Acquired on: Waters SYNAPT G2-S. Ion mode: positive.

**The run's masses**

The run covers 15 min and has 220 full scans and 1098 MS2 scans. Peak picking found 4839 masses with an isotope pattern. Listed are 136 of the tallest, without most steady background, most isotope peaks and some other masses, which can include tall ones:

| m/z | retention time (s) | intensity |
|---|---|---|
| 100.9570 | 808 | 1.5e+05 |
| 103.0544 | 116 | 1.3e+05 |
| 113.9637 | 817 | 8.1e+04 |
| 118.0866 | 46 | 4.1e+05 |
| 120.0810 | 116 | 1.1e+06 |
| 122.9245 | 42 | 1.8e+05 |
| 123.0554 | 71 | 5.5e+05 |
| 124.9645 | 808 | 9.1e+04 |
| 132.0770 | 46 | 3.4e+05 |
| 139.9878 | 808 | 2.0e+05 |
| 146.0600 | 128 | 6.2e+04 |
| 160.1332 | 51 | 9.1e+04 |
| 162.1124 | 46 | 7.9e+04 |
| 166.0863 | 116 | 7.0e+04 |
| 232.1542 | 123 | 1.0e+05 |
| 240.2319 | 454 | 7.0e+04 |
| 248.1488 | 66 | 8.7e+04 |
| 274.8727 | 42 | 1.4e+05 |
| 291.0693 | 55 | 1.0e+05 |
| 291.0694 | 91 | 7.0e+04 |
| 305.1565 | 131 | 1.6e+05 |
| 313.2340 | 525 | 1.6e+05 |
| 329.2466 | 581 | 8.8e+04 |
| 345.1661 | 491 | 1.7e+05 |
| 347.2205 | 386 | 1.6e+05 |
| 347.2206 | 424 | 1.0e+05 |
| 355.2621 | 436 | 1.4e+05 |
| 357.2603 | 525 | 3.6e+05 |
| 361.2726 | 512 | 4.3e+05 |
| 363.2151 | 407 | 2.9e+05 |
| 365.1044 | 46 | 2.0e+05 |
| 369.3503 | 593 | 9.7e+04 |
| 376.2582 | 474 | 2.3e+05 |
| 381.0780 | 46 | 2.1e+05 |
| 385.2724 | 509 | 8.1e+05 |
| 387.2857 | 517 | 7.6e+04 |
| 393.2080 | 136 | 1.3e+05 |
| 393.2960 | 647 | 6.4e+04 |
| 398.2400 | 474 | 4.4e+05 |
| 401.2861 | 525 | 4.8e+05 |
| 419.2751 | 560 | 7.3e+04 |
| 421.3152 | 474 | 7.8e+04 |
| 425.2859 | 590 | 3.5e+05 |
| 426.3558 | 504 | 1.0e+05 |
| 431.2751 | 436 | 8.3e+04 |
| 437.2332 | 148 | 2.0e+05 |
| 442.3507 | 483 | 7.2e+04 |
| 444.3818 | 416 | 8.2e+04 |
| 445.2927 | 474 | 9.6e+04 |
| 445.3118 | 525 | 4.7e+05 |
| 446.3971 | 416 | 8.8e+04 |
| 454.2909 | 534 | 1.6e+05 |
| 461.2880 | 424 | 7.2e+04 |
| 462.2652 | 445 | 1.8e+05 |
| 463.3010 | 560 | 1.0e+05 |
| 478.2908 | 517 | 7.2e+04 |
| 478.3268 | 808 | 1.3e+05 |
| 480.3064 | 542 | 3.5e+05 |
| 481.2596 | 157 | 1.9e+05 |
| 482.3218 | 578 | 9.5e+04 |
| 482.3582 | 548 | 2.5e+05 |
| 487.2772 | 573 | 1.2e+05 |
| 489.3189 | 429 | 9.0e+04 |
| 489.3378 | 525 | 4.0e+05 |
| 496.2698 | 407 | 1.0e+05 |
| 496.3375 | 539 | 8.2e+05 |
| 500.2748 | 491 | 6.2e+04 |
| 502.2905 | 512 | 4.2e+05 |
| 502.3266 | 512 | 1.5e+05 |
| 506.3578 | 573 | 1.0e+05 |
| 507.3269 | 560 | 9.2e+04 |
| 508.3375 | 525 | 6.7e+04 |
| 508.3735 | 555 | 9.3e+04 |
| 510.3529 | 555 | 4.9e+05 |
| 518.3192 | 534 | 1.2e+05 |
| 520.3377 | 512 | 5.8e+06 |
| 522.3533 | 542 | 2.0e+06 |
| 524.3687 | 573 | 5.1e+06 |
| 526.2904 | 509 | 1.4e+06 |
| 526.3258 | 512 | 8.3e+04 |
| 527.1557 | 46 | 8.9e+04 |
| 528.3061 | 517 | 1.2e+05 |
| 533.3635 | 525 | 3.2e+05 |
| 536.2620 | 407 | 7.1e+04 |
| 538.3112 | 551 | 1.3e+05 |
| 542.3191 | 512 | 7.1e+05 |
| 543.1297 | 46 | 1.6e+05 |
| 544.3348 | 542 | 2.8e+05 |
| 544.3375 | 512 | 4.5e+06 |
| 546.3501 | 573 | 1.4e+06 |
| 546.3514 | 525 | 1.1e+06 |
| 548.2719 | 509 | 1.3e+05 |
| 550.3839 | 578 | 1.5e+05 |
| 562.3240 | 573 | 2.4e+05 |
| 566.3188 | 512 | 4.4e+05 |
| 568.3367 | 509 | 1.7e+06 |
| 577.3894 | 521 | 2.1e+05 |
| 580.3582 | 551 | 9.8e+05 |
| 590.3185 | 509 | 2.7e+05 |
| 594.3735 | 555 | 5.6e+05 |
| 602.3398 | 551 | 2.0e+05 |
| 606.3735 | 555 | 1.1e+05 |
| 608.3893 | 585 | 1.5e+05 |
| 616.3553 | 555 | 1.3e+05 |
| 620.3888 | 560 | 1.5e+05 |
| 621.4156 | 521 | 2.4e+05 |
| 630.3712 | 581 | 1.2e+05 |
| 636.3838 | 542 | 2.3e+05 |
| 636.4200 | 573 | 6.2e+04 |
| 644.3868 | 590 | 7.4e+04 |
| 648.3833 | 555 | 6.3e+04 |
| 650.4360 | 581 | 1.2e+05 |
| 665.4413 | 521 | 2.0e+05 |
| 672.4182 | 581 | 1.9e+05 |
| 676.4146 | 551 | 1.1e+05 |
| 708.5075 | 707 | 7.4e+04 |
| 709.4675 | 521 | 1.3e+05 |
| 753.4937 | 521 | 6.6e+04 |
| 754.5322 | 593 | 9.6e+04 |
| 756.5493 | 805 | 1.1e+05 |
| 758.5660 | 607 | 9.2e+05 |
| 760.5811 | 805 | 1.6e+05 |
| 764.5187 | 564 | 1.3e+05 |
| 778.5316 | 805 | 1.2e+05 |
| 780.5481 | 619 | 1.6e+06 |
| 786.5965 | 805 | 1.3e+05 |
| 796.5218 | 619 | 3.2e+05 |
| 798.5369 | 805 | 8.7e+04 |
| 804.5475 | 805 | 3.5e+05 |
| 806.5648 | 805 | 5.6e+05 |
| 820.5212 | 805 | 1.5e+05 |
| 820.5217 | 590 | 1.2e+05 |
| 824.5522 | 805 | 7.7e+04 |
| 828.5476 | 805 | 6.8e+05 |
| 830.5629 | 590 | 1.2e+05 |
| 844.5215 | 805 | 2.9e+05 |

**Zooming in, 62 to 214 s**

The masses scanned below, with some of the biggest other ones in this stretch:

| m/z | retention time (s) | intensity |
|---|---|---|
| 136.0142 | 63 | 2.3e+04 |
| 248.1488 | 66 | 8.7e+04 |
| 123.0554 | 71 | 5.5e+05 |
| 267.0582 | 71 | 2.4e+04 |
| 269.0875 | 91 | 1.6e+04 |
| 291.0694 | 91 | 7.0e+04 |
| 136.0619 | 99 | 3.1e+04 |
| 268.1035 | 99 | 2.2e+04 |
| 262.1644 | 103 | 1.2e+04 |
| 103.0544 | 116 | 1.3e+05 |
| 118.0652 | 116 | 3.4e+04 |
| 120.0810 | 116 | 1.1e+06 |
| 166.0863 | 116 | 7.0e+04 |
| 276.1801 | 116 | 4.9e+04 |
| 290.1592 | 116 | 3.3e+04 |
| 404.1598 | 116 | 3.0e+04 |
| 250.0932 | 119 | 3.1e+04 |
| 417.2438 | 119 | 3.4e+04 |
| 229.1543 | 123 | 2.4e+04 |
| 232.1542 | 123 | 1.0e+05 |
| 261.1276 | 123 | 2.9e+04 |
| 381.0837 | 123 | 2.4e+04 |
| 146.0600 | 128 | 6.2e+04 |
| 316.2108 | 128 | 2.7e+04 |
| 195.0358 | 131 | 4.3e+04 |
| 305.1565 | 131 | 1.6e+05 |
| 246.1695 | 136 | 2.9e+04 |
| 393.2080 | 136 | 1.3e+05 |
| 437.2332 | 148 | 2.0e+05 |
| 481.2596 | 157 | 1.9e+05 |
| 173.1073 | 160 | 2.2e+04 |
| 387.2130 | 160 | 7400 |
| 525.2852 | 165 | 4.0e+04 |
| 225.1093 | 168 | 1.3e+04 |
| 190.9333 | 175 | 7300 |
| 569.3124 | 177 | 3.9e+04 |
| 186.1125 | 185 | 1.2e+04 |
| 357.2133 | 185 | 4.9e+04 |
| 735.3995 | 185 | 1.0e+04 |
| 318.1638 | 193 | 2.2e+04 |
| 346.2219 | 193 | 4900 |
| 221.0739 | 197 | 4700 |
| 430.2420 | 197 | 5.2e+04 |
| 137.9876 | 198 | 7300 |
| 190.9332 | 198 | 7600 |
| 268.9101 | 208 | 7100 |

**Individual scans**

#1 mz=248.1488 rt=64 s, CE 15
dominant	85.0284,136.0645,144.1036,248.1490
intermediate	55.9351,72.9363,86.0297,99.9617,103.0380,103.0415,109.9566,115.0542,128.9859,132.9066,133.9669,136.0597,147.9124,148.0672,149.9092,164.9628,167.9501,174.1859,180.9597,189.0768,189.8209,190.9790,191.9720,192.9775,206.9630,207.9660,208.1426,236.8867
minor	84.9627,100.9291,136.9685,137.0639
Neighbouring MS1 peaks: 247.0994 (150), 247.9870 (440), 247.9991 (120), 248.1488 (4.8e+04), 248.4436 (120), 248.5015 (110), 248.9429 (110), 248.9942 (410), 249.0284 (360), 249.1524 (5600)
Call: [M+H]+ of CAR 4:0;O, C11H21NO5 (rule-based lipid annotation).
Assigned peaks: 248.1490: C11H22NO5+ precursor; 189.0768: C8H13O5+; 136.0597: C4H10NO4+; 115.0542: C9H7+; 103.0415: C7H5N+•; 85.0284: C4H5O2+

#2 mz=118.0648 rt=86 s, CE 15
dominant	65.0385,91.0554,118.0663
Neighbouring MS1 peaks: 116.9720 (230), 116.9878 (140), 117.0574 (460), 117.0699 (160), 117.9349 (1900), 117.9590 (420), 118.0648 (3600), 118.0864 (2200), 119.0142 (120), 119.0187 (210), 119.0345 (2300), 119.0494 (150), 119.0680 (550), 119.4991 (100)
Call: Ion formula C8H8N+; adduct and structure open. May be an in-source fragment. Estimated probability 0.98.
Assigned peaks: 118.0663: C8H8N+ precursor; 65.0385: C5H5+

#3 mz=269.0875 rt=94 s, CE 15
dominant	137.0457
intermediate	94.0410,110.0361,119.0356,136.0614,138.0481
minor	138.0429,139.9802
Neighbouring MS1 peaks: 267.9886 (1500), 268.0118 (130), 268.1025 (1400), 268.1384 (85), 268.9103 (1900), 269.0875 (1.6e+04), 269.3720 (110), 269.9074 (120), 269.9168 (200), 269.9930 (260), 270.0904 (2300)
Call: [M+H]+ of C10H12N4O5, probably Inosine, O=c1nc[nH]c2c1ncn2C1OC(CO)C(O)C1O. Estimated probability 0.86. Class: Purine nucleosides.
Assigned peaks: 137.0457: C5H5N4O+ (piece *n1cnc2c(=O)nc[nH]c21); 136.0614: C4H10NO4+; 119.0356: C5H3N4+; 94.0410: C4H4N3+
Structure candidates for C10H12N4O5 [M+H]+, most likely first: Inosine, O=c1nc[nH]c2c1ncn2C1OC(CO)C(O)C1O (86%); other (14%)

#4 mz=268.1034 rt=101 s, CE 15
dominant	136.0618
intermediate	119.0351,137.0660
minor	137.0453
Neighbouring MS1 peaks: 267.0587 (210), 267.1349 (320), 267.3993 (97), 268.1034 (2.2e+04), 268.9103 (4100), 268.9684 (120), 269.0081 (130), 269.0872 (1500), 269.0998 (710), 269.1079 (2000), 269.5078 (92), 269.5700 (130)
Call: Adenosine, Nc1ncnc2c1ncn2C1OC(CO)C(O)C1O; C10H13N5O4, [M+H]+. No standard was run. Estimated probability 0.92. Class: Purine nucleosides.
Assigned peaks: 137.0453: C5H5N4O+; 136.0618: C5H6N5+ protonated adenine; 119.0351: C5H3N4+
Structure candidates for C10H13N5O4 [M+H]+, most likely first: Adenosine, Nc1ncnc2c1ncn2C1OC(CO)C(O)C1O (92%); other (8%)

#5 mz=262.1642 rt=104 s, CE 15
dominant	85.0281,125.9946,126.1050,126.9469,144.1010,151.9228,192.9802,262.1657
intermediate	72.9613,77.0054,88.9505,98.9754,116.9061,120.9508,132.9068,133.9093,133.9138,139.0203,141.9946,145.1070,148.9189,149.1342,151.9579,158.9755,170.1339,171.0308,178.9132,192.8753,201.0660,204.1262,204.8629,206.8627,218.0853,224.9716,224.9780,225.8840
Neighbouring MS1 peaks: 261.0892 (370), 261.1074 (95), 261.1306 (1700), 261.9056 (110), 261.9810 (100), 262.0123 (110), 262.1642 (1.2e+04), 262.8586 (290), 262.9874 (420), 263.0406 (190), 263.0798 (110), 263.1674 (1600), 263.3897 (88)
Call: CAR 5:0;O, C12H23NO5, [M+H]+; acylcarnitine by its class-specific fragments.
Assigned peaks: 262.1657: C12H24NO5+ precursor; 85.0281: C4H5O2+

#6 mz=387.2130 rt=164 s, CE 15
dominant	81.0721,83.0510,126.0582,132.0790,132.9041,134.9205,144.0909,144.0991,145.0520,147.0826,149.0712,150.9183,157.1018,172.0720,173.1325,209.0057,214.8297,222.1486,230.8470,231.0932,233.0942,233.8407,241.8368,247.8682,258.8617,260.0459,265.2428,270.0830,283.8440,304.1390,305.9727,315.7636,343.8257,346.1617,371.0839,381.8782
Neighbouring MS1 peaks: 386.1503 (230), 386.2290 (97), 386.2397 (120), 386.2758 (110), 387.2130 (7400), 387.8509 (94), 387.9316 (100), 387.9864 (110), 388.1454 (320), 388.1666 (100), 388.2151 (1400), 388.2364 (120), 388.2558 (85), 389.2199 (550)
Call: Ion formula probably C21H32NaO5+. Another ion of the same compound would help confirm this. Much of the strong signal is not assigned to this ion.

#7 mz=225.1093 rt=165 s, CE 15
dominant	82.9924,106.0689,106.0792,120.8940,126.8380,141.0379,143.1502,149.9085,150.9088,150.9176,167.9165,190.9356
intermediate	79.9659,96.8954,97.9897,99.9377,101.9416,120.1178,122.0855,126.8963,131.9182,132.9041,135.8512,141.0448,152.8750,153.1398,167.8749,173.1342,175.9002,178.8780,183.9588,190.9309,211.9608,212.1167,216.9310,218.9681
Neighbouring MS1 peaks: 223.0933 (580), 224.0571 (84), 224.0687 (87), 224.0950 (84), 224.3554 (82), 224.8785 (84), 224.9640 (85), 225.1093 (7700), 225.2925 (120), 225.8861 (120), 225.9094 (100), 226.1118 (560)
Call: Unknown.

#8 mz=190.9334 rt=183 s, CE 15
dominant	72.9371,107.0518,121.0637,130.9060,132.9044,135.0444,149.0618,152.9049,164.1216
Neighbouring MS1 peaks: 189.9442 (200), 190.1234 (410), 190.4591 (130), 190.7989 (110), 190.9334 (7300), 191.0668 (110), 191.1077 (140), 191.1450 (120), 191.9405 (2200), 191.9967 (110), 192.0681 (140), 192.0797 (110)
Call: Reads as inorganic or metal-containing ion. This scan alone may not settle the call. Estimated probability 0.78.

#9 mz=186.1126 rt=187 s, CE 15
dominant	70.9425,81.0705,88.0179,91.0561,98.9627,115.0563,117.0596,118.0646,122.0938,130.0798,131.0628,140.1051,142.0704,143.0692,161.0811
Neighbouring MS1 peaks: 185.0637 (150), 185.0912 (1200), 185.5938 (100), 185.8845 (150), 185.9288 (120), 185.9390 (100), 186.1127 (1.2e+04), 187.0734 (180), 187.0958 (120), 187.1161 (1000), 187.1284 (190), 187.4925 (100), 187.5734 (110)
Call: Ion formula probably C9H16NO3+. This scan alone may not settle the call. Much of the strong signal is not assigned to this ion.

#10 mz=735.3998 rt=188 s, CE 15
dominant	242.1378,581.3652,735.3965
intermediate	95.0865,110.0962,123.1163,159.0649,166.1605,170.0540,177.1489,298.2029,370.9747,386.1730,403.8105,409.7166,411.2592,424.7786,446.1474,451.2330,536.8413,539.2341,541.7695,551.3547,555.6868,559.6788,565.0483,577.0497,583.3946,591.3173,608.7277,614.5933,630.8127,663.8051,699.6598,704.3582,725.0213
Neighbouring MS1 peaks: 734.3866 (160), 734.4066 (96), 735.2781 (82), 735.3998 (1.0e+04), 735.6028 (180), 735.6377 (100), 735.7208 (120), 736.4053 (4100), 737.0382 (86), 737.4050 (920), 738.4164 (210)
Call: Not annotated.

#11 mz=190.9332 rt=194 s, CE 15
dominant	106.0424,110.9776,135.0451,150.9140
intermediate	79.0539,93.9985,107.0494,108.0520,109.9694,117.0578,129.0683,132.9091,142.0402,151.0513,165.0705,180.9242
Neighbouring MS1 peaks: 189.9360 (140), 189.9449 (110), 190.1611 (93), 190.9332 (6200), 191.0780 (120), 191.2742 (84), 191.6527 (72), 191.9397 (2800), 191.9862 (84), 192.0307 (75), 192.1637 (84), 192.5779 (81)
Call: Mass differences fit SO3 to 110.9776.

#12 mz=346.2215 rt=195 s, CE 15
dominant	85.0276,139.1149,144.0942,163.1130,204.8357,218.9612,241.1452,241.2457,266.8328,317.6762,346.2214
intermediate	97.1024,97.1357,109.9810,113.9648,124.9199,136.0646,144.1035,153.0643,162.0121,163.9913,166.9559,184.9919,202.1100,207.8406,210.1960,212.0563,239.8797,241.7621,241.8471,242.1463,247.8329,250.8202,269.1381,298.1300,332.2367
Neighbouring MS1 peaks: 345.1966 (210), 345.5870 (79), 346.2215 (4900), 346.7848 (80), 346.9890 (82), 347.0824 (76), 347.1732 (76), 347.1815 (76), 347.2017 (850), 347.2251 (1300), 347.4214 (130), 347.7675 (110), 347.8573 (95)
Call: acylcarnitine; CAR 10:1;O2; C17H31NO6; [M+H]+.
Assigned peaks: 346.2214: C17H32NO6+ precursor; 269.1381: C14H21O5+; 144.0942: C11H12+•; 85.0276: C4H5O2+

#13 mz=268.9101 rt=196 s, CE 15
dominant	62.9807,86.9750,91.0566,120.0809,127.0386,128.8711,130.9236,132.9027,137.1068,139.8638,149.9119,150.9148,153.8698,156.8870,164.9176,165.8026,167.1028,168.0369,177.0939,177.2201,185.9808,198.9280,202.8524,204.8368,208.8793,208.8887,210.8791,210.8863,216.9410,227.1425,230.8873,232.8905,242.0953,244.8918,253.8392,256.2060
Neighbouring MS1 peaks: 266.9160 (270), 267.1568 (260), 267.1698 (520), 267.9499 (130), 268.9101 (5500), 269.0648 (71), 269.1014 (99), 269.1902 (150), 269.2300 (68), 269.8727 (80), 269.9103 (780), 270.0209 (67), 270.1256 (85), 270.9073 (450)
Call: Mass differences fit 2 H2O to 232.8905.

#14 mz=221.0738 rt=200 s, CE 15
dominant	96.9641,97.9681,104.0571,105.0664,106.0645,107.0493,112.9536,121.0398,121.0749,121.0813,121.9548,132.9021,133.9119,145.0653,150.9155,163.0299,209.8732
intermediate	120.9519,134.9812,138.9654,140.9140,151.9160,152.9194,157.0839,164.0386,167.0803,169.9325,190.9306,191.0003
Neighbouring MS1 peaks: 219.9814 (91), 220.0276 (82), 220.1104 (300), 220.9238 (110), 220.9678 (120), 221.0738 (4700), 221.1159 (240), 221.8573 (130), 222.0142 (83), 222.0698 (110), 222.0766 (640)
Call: Unassigned.

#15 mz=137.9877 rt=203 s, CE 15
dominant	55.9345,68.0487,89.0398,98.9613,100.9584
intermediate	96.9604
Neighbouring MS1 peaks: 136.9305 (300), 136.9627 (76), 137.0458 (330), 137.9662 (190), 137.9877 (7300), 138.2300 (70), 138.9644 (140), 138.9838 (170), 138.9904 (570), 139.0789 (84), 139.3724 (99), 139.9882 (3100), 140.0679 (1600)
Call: Reads as inorganic or metal-containing ion. Estimated probability 0.80.

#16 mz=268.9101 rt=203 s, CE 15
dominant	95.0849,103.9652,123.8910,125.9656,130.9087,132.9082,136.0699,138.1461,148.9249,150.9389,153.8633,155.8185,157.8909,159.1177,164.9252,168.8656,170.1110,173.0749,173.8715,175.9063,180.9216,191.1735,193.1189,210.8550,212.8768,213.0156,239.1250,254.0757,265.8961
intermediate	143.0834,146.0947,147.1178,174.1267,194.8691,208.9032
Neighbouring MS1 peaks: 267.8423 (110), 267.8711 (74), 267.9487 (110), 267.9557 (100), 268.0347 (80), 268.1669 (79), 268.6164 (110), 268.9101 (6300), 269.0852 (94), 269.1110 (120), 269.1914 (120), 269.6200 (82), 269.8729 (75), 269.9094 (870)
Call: Unassigned.

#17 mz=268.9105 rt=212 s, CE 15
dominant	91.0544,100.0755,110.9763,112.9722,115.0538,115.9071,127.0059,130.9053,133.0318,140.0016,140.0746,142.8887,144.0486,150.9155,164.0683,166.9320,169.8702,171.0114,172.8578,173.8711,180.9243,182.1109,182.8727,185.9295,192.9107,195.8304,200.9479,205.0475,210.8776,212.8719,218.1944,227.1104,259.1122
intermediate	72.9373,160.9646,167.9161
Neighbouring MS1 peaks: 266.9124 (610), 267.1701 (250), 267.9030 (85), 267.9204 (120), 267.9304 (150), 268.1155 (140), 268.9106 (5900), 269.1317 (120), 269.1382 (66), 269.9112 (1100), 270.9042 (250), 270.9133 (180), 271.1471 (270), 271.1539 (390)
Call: Not annotated.

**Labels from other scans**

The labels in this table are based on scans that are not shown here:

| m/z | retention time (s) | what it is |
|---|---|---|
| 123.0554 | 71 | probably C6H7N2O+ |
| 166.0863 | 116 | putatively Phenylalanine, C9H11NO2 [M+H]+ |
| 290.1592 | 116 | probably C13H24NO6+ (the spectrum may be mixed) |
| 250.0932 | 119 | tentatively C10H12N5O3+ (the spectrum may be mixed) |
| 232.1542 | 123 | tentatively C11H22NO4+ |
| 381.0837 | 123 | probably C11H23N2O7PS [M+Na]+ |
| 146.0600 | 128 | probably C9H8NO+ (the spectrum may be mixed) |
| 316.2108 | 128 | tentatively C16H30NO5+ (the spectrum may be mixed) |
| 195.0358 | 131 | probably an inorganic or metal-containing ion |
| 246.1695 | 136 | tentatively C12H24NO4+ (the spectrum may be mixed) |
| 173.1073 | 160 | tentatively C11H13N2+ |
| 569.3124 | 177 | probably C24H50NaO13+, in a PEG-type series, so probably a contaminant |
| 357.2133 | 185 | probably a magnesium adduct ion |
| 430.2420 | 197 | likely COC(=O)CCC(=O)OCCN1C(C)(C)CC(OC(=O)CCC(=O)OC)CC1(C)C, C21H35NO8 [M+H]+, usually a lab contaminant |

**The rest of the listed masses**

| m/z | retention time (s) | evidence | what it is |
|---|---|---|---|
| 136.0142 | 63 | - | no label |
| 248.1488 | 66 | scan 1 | CAR 4:0;O, C11H21NO5 [M+H]+ |
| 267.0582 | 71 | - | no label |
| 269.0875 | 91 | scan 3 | likely Inosine, C10H12N4O5 [M+H]+ |
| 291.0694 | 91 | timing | probably [M+Na]+ of the molecule that gives 269.0875 (likely Inosine) |
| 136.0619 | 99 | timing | probably an in-source fragment of the molecule that gives 268.1035 (Adenosine) |
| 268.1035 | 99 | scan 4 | Adenosine, C10H13N5O4 [M+H]+ |
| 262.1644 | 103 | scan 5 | CAR 5:0;O, C12H23NO5 [M+H]+ |
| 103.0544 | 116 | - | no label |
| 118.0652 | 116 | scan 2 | probably C8H8N+ |
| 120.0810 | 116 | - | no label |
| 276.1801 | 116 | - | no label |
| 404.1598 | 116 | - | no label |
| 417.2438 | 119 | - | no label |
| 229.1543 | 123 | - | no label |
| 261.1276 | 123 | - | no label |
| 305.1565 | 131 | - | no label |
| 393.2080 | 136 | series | probably an ethoxylated polymer, one of a series 44.026 Da apart in neutral mass |
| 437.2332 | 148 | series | probably an ethoxylated polymer, one of a series 44.026 Da apart in neutral mass |
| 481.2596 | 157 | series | probably an ethoxylated polymer, one of a series 44.026 Da apart in neutral mass |
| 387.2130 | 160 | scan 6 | tentatively C21H32NaO5+ (the spectrum may be mixed) |
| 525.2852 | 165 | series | probably an ethoxylated polymer, one of a series 44.026 Da apart in neutral mass |
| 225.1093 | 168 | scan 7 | no label |
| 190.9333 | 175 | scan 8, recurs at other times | probably an inorganic or metal-containing ion (perhaps background, or a peak's tail) |
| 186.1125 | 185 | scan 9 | tentatively C9H16NO3+ (the spectrum may be mixed) |
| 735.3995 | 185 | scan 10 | no label |
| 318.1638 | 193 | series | probably an ethoxylated polymer, one of a series 44.026 Da apart in neutral mass |
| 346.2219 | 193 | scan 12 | CAR 10:1;O2, C17H31NO6 [M+H]+ |
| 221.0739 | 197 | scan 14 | no label |
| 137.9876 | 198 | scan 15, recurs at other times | probably an inorganic or metal-containing ion (perhaps background, or a peak's tail) |
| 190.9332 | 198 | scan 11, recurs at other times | no label (perhaps background, or a peak's tail) |
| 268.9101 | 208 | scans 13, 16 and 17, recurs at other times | no label (perhaps background, or a peak's tail) |

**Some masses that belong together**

- At 91 s, 2 masses probably come from one molecule, likely Inosine (C10H12N4O5): 269.0875 [M+H]+ and 291.0694 [M+Na]+.
- At 99 s, 2 masses probably come from one molecule, Adenosine (C10H13N5O4): 268.1035 [M+H]+ and 136.0619 fragment.